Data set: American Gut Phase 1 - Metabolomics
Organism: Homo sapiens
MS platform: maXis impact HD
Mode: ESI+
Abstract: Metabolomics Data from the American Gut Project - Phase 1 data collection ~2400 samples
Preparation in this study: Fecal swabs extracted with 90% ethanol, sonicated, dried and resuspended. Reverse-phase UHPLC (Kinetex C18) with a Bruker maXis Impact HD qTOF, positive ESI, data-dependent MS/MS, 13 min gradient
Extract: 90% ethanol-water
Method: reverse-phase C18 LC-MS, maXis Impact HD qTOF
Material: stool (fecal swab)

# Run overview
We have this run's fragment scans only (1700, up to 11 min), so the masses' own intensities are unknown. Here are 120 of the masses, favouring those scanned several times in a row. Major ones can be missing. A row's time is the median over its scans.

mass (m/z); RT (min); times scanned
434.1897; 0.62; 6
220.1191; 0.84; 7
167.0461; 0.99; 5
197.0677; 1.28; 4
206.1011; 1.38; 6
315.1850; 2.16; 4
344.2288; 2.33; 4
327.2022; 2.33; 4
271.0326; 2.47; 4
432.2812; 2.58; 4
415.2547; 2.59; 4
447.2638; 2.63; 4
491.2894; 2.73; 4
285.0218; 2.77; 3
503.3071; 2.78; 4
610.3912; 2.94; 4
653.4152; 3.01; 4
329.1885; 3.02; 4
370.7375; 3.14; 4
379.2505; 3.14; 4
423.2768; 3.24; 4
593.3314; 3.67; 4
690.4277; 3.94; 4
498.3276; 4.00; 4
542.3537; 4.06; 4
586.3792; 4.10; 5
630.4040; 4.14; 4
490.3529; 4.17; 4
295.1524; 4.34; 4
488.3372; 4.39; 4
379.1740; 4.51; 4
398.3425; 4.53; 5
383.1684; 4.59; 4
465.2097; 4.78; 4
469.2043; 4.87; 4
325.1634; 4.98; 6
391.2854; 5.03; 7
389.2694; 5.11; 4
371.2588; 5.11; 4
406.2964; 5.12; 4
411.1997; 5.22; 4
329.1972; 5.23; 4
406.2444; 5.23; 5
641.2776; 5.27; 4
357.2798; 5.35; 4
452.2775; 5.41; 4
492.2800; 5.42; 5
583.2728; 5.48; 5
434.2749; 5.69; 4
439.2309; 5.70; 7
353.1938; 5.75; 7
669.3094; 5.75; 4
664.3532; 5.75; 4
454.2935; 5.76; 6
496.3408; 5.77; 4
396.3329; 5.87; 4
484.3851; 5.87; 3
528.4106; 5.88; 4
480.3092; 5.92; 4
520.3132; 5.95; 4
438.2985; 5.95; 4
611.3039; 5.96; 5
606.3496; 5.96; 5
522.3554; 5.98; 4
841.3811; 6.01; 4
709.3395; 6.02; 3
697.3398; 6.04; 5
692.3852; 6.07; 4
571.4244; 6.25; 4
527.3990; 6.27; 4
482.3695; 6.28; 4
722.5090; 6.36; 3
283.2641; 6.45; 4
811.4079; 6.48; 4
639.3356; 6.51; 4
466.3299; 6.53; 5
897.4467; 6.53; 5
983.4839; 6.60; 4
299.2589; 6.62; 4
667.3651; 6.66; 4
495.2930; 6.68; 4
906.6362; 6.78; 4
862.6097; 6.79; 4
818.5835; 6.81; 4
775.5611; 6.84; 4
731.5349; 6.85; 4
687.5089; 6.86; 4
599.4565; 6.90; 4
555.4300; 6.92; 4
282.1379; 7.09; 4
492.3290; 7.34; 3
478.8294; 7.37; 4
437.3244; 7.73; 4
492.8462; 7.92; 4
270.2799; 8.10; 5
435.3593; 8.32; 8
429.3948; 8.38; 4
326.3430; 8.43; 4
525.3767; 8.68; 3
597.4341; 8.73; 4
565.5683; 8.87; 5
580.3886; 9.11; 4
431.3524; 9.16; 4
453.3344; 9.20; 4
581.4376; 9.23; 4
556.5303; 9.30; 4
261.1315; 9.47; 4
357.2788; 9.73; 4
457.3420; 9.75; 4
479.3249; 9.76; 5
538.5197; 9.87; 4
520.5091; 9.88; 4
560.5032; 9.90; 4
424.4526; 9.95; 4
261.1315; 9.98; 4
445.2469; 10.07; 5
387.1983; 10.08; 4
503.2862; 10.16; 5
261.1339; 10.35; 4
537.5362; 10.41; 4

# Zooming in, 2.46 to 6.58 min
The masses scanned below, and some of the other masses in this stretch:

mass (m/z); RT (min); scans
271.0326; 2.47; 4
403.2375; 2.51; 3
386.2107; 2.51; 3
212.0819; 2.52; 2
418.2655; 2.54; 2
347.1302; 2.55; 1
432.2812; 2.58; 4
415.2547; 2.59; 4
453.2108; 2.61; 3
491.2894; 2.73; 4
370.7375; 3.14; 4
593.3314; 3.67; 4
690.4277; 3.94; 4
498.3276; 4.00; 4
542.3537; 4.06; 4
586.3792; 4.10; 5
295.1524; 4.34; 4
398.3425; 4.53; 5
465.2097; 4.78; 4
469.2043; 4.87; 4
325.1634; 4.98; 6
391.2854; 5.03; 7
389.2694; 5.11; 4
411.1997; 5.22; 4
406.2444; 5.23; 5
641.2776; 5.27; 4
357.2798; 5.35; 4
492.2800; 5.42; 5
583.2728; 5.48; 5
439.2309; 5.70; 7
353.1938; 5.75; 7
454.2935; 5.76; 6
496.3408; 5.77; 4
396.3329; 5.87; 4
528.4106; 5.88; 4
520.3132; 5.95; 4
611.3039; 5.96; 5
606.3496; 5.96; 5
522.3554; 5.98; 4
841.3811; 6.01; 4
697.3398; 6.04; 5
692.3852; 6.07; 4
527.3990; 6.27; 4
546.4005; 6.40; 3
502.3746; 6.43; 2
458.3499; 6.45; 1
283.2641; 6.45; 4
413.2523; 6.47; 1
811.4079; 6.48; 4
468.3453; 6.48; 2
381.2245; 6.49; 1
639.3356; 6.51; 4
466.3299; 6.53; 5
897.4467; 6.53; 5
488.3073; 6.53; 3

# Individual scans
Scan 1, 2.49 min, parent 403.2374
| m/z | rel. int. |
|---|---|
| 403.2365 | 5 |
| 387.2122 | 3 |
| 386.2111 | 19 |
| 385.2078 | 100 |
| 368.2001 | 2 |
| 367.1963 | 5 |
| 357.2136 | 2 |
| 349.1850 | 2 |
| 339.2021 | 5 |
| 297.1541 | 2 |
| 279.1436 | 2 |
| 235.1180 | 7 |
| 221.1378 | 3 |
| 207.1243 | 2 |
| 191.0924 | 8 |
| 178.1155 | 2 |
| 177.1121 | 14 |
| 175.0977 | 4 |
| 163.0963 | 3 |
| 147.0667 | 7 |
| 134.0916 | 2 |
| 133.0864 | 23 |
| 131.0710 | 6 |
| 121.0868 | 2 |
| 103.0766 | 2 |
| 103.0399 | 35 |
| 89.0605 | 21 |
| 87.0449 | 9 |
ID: Likely magnesium adduct ion: MgC14H36N4O6Na+.

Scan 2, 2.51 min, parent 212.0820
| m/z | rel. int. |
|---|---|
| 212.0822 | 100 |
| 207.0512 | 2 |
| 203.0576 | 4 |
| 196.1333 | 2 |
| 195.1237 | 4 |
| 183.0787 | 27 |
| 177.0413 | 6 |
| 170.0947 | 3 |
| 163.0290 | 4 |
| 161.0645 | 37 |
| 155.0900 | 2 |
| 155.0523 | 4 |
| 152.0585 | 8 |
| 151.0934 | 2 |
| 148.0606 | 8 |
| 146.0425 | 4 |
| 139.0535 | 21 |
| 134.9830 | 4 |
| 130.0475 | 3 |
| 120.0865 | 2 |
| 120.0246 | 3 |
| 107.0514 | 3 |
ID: Ion formula probably C12H10N3O+. This scan alone may not settle the call.

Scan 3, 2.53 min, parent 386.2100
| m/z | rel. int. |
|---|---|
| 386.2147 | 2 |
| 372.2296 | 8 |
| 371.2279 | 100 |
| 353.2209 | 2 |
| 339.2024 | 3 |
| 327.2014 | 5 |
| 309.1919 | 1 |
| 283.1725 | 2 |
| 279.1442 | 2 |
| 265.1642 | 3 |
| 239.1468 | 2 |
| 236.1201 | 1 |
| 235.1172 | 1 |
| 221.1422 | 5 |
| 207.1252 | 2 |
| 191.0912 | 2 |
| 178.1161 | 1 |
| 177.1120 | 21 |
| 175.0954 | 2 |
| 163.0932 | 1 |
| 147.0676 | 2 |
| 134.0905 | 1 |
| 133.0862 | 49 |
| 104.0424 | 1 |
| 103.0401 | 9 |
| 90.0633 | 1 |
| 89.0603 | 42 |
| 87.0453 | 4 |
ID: Likely magnesium adduct ion: MgC13H34N2O9+. This scan alone may not settle the call.

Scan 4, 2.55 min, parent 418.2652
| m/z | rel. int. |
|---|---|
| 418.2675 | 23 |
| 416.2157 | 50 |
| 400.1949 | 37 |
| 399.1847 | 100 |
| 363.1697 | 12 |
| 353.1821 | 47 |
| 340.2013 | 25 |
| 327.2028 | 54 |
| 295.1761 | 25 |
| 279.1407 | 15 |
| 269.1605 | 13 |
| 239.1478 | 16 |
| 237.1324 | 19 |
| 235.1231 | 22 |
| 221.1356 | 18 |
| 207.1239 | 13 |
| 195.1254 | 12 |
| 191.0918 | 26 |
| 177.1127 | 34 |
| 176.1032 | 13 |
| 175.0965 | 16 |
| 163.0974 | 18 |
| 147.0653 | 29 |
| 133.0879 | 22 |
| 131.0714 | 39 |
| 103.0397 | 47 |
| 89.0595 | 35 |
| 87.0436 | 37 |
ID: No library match. No confident formula. Mass differences fit C3H9NO2 to 327.2028. Low-mass fragments fit 103.0397 C4H7O3+, 89.0595 C4H9O2+, 87.0436 C4H7O2+.

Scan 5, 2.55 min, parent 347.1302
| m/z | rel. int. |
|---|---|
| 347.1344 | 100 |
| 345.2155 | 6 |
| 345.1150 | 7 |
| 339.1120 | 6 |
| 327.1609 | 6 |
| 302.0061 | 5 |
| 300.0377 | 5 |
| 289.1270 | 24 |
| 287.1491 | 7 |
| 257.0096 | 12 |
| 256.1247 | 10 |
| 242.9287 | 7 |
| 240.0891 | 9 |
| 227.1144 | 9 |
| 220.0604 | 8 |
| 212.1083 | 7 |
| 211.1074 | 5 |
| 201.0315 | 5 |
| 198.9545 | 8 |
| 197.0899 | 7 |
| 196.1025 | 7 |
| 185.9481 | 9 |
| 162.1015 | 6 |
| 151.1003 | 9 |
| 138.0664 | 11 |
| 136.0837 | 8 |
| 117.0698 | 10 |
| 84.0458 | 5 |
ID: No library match. No confident formula. Low-mass fragments fit 162.1015 C9H12N3+, 117.0698 C9H9+.

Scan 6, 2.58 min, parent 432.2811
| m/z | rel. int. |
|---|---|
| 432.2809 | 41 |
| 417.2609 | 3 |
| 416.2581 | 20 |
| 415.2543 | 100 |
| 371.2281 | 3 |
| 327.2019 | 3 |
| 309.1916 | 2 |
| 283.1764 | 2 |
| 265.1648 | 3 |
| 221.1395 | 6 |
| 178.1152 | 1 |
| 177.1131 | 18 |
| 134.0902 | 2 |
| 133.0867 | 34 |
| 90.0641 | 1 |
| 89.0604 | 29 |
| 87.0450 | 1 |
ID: [M+NH4]+ of C18H38O10, probably Nonaethylene glycol, OCCOCCOCCOCCOCCOCCOCCOCCOCCO. Class: Organooxygen compounds.
Ranked candidates for C18H38O10 [M+NH4]+: Nonaethylene glycol, OCCOCCOCCOCCOCCOCCOCCOCCOCCO (0.87) | not listed (0.13)
Fragment ions: 89.0604 C4H9O2+ from *CCOCCO | 415.2543 C18H39O10+ (loss of NH3) | 432.2809 C18H42NO10+ (precursor)

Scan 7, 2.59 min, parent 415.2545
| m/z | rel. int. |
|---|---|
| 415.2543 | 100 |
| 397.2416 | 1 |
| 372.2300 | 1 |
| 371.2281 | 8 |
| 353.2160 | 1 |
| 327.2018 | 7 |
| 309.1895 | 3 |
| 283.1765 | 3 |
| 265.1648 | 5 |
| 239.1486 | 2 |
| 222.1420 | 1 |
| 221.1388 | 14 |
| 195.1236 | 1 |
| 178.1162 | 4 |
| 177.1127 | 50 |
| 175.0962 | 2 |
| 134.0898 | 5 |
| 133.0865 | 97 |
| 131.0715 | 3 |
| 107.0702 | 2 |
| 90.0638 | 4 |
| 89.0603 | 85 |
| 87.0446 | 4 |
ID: Appears at about the same time as scan 6, and together they fit one molecule, C18H38O10, as [M+NH4]+ there and [M+H]+ here. Level 2: Nonaethylene glycol | C18H38O10 | [M+H]+ | OCCOCCOCCOCCOCCOCCOCCOCCOCCO No standard was run, so an isomer is possible. (Organooxygen compounds).
Fragment ions: 87.0446 C4H7O2+ | 89.0603 C4H9O2+ from *CCOCCO | 107.0702 C4H11O3+ from *OCCOCCO | 175.0962 C8H15O4+ | 177.1127 C8H17O4+ from *CCOCCOCCOCCO | 221.1388 C10H21O5+ from *CCOCCOCCOCCOCCO | 239.1486 C10H23O6+ from *OCCOCCOCCOCCOCCO | 265.1648 C12H25O6+ from *CCOCCOCCOCCOCCOCCO | 309.1895 C14H29O7+ from *CCOCCOCCOCCOCCOCCOCCO | 327.2018 C14H31O8+ from *OCCOCCOCCOCCOCCOCCOCCO | 353.2160 C16H33O8+ from *CCOCCOCCOCCOCCOCCOCCOCCO | 371.2281 C16H35O9+ (loss of C2H4O) | 397.2416 C18H37O9+ (loss of H2O) | 415.2543 C18H39O10+ (precursor)

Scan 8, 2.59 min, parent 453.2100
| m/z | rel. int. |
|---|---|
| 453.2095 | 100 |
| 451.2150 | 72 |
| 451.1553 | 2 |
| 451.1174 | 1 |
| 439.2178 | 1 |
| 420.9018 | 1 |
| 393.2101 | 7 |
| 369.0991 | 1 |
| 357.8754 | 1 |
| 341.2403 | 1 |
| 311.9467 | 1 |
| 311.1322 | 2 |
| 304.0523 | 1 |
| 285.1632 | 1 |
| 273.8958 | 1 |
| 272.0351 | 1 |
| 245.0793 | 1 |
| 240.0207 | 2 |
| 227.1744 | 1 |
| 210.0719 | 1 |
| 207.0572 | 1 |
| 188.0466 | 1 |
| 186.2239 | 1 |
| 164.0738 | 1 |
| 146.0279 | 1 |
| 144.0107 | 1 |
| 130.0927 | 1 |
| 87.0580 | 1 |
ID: Comes out with scan 6, and the two masses fit one molecule, C18H38O10, as [M+NH4]+ there and [M+K]+ here. So this ion is probably C18H38KO10+.

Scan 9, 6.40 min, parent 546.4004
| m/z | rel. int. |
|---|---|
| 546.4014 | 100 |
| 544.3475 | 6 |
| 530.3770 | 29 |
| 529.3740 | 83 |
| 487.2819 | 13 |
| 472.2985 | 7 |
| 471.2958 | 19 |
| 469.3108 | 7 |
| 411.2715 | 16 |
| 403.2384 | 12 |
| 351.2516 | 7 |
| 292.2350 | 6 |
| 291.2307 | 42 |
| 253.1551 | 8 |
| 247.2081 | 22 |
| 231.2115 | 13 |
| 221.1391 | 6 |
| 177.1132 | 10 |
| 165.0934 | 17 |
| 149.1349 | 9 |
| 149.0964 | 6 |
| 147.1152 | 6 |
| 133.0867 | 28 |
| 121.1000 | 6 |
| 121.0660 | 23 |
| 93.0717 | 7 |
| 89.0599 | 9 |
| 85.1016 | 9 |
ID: Composition C29H56NO8+; not identified further. This scan alone may not settle the call.
Ranked candidates for C29H52O8 [M+NH4]+: CCCCCCCCCc1ccc(OCCOCCOCCOCCOCCOCCOCCO)cc1 (0.31) | CC(C)CCCCCCc1ccc(OCCOCCOCCOCCOCCOCCOCCO)cc1 (0.06) | not listed (0.63)
Fragment ions: 85.1016 C6H13+ | 121.1000 C9H13+ | 149.0964 C10H13O+ | 231.2115 C17H27+ | 291.2307 C19H31O2+ | 529.3740 C29H53O8+ (loss of NH3) | 546.4014 C29H56NO8+ (precursor)

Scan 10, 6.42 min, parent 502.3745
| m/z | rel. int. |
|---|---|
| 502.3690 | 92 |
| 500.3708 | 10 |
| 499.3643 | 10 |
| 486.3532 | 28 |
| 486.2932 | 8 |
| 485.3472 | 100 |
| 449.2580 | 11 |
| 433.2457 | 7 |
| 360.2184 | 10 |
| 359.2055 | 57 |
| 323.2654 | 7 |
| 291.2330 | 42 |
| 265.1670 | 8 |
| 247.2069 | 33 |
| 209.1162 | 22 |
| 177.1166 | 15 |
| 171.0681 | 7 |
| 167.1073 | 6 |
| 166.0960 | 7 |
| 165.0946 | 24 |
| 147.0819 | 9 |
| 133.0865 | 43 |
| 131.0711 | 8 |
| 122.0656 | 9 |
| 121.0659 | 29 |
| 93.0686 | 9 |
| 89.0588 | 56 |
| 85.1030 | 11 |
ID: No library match. No confident formula. Mass differences fit NH3 to 485.3472. Low-mass fragments fit 167.1073 C10H15O2+, 89.0588 C4H9O2+.

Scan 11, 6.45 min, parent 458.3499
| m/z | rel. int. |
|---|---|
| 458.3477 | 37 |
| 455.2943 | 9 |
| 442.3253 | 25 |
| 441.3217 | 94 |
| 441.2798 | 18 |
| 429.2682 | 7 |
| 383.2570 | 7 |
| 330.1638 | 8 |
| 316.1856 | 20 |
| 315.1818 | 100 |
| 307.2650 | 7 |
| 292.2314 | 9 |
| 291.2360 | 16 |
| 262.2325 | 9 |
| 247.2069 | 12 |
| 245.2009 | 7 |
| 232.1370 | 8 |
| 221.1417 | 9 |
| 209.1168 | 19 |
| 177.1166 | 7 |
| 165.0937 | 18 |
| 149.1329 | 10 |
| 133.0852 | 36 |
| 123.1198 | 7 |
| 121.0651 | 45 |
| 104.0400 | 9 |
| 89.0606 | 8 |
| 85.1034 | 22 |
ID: Ion formula probably C25H48NO6+. This scan alone may not settle the call.

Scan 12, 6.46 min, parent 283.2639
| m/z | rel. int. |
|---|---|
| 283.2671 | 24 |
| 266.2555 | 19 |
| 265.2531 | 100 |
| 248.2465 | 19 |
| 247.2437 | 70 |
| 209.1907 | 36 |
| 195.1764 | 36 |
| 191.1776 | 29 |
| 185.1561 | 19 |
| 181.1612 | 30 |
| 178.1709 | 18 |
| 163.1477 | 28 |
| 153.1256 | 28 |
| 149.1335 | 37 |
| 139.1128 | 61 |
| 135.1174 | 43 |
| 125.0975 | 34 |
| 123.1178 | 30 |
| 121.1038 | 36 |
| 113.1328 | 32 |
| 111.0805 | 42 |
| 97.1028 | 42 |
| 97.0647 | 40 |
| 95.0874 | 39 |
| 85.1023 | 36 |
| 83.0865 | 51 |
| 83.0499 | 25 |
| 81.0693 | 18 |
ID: Composition C18H35O2+; not identified further. This scan alone may not settle the call.

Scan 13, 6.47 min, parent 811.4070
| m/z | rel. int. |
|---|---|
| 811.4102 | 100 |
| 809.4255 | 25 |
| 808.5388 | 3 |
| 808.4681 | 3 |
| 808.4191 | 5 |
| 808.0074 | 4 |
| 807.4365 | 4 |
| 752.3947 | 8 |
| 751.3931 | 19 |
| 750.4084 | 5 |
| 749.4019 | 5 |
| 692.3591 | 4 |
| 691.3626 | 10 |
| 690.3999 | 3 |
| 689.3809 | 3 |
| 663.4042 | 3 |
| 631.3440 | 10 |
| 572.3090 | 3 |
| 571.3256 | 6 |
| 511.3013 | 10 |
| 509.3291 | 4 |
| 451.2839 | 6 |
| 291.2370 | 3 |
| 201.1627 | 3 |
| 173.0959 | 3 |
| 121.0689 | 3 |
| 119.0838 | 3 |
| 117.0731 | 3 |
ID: Ion formula probably C39H64NaO16+. This scan alone may not settle the call.
Fragment ions: 173.0959 C12H13O+ | 201.1627 C15H21+ | 509.3291 C25H49O10+ | 511.3013 C29H44NaO6+ | 571.3256 C31H48NaO8+ | 631.3440 C33H52NaO10+ | 663.4042 C35H60NaO10+ | 691.3626 C35H56NaO12+ | 751.3931 C39H59O14+ | 811.4102 C39H64NaO16+ (precursor)

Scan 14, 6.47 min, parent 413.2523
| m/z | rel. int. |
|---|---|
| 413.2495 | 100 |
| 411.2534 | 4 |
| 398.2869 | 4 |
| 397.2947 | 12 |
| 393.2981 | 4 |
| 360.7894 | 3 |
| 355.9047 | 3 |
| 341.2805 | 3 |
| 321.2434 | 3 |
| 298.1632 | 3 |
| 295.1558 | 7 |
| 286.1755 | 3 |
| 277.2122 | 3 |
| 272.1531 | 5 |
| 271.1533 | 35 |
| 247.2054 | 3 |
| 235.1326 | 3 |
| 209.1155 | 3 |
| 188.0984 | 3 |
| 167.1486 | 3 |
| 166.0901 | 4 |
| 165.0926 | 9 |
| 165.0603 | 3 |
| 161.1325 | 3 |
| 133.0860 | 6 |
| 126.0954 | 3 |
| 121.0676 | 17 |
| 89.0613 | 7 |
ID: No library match. No confident formula. Low-mass fragments fit 161.1325 C12H17+.

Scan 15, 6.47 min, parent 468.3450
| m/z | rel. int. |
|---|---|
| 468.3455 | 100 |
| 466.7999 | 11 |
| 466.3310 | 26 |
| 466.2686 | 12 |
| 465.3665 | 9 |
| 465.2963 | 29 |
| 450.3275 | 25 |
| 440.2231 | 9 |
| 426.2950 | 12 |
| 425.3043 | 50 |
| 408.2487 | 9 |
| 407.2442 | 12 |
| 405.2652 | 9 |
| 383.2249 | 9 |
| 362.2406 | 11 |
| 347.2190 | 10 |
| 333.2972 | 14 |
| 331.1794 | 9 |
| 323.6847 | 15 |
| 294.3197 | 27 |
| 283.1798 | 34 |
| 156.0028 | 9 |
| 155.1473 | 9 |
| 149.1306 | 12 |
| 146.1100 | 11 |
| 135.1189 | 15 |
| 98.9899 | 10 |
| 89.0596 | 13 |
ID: Composition C23H51NO6P+; not identified further. This scan alone may not settle the call.

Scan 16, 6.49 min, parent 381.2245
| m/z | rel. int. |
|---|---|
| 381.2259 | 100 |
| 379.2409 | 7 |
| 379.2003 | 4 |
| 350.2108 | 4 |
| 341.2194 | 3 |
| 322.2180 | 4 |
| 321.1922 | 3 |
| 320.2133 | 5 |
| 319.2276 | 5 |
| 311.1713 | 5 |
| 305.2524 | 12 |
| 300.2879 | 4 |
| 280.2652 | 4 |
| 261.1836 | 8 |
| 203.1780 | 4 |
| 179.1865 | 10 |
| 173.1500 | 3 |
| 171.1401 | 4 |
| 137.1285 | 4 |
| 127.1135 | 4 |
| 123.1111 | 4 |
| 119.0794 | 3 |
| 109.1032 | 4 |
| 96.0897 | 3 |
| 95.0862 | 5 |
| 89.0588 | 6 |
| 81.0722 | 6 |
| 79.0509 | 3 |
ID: Ion formula probably C19H34NaO6+. This scan alone may not settle the call.

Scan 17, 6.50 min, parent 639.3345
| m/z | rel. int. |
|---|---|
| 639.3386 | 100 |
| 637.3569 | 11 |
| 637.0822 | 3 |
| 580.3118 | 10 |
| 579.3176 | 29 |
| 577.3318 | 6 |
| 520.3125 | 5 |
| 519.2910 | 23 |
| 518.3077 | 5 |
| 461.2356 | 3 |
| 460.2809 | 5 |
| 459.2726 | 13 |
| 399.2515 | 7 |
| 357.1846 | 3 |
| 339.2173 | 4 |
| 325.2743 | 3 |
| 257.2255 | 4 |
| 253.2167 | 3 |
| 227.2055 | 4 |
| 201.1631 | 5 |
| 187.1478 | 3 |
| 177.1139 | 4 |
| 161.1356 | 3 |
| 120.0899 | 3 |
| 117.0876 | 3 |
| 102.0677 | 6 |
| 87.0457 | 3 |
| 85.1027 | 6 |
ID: Ion formula probably C31H52NaO12+. This scan alone may not settle the call.
Fragment ions: 187.1478 C14H19+ | 201.1631 C15H21+ | 253.2167 C16H29O2+ | 257.2255 C19H29+ | 325.2743 C20H37O3+ | 339.2173 C19H31O5+ | 399.2515 C23H36NaO4+ | 459.2726 C25H40NaO6+ | 460.2809 C25H41NaO6+• | 577.3318 C30H50NaO9+ (loss of CH2O3) | 579.3176 C31H47O10+ | 639.3386 C31H52NaO12+ (precursor)

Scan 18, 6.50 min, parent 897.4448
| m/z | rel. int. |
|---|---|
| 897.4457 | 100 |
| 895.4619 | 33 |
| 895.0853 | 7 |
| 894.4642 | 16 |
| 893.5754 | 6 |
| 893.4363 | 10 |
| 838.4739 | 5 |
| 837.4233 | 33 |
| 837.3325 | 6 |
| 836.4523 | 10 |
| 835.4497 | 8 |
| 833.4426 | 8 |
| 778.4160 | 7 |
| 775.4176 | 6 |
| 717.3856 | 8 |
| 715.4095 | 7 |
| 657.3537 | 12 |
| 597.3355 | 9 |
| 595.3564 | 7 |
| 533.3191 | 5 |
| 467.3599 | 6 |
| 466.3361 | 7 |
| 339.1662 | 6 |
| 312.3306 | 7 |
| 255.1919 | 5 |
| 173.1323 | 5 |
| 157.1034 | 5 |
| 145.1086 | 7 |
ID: Ion formula probably C43H70NaO18+. This scan alone may not settle the call.

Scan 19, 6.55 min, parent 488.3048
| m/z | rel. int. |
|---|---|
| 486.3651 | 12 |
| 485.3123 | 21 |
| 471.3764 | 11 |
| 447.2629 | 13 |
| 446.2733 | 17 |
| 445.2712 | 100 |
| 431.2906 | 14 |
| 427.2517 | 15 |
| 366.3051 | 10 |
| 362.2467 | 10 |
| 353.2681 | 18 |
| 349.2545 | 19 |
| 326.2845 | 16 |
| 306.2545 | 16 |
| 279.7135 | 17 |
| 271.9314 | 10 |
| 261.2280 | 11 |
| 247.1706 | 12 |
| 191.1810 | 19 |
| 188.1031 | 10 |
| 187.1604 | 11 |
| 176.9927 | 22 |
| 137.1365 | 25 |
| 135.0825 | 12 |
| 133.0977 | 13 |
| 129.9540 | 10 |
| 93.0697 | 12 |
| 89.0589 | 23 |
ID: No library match. No confident formula. Low-mass fragments fit 93.0697 C7H9+, 89.0589 C4H9O2+.

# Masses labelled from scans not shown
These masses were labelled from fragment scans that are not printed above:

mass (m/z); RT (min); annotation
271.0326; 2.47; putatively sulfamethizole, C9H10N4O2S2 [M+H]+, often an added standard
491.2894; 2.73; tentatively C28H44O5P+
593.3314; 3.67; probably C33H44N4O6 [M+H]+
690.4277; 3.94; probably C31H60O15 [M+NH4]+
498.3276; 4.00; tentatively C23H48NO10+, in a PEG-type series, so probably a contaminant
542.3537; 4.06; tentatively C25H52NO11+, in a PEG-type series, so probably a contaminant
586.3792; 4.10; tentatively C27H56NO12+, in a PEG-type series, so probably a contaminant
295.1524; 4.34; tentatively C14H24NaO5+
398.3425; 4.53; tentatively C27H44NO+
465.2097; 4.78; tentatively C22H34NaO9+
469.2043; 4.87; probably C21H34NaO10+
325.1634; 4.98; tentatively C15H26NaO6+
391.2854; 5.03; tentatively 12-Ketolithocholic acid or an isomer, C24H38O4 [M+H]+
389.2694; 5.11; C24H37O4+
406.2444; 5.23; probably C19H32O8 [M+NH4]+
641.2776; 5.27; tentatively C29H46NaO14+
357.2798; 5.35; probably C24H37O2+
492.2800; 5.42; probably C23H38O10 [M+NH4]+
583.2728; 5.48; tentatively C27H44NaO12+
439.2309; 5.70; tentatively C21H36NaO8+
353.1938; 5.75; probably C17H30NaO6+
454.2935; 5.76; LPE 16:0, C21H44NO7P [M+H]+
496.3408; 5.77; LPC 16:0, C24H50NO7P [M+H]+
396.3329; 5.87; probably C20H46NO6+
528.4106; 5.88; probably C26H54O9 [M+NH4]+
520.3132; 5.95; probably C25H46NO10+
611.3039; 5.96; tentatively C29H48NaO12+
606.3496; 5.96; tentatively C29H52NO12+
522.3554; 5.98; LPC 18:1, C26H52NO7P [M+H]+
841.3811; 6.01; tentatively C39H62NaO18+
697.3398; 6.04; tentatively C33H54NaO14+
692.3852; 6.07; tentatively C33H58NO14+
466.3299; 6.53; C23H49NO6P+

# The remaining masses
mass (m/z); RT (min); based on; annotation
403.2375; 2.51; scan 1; probably a magnesium adduct ion
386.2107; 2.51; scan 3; probably a magnesium adduct ion
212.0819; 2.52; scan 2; tentatively C12H10N3O+
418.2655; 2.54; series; probably an ethoxylated polymer, in a series 44.026 Da apart in neutral mass
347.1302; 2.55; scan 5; unknown
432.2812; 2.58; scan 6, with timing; probably [M+NH4]+ of the molecule that gives 415.2547 (putatively Nonaethylene glycol), usually a lab contaminant
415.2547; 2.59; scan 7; putatively Nonaethylene glycol, C18H38O10 [M+H]+, usually a lab contaminant
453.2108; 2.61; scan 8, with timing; probably [M+K]+ of the molecule that gives 415.2547 (putatively Nonaethylene glycol), usually a lab contaminant
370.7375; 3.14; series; probably an ethoxylated polymer, in a series 44.026 Da apart in neutral mass
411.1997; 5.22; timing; probably [M+Na]+ of the molecule that gives 406.2444 (C19H32O8)
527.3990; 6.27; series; probably an ethoxylated polymer, in a series 44.026 Da apart in neutral mass
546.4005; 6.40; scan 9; probably C29H56NO8+, in a PEG-type series, so probably a contaminant
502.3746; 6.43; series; probably an ethoxylated polymer, in a series 44.026 Da apart in neutral mass
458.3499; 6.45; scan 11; tentatively C25H48NO6+, in a PEG-type series, so probably a contaminant
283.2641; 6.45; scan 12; probably C18H35O2+
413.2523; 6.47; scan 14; unknown
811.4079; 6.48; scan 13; tentatively C39H64NaO16+
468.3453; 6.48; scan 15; probably C23H51NO6P+
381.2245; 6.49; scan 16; tentatively C19H34NaO6+
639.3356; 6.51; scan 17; tentatively C31H52NaO12+
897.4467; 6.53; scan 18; tentatively C43H70NaO18+
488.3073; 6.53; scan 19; unknown

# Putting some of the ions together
- At 2.59 min, 3 masses probably come from one molecule, putatively Nonaethylene glycol (C18H38O10), usually a lab contaminant: 415.2547 [M+H]+, 432.2812 [M+NH4]+ and 453.2108 [M+K]+.
- At 5.23 min, 2 masses probably come from one molecule, C19H32O8: 406.2444 [M+NH4]+ and 411.1997 [M+Na]+.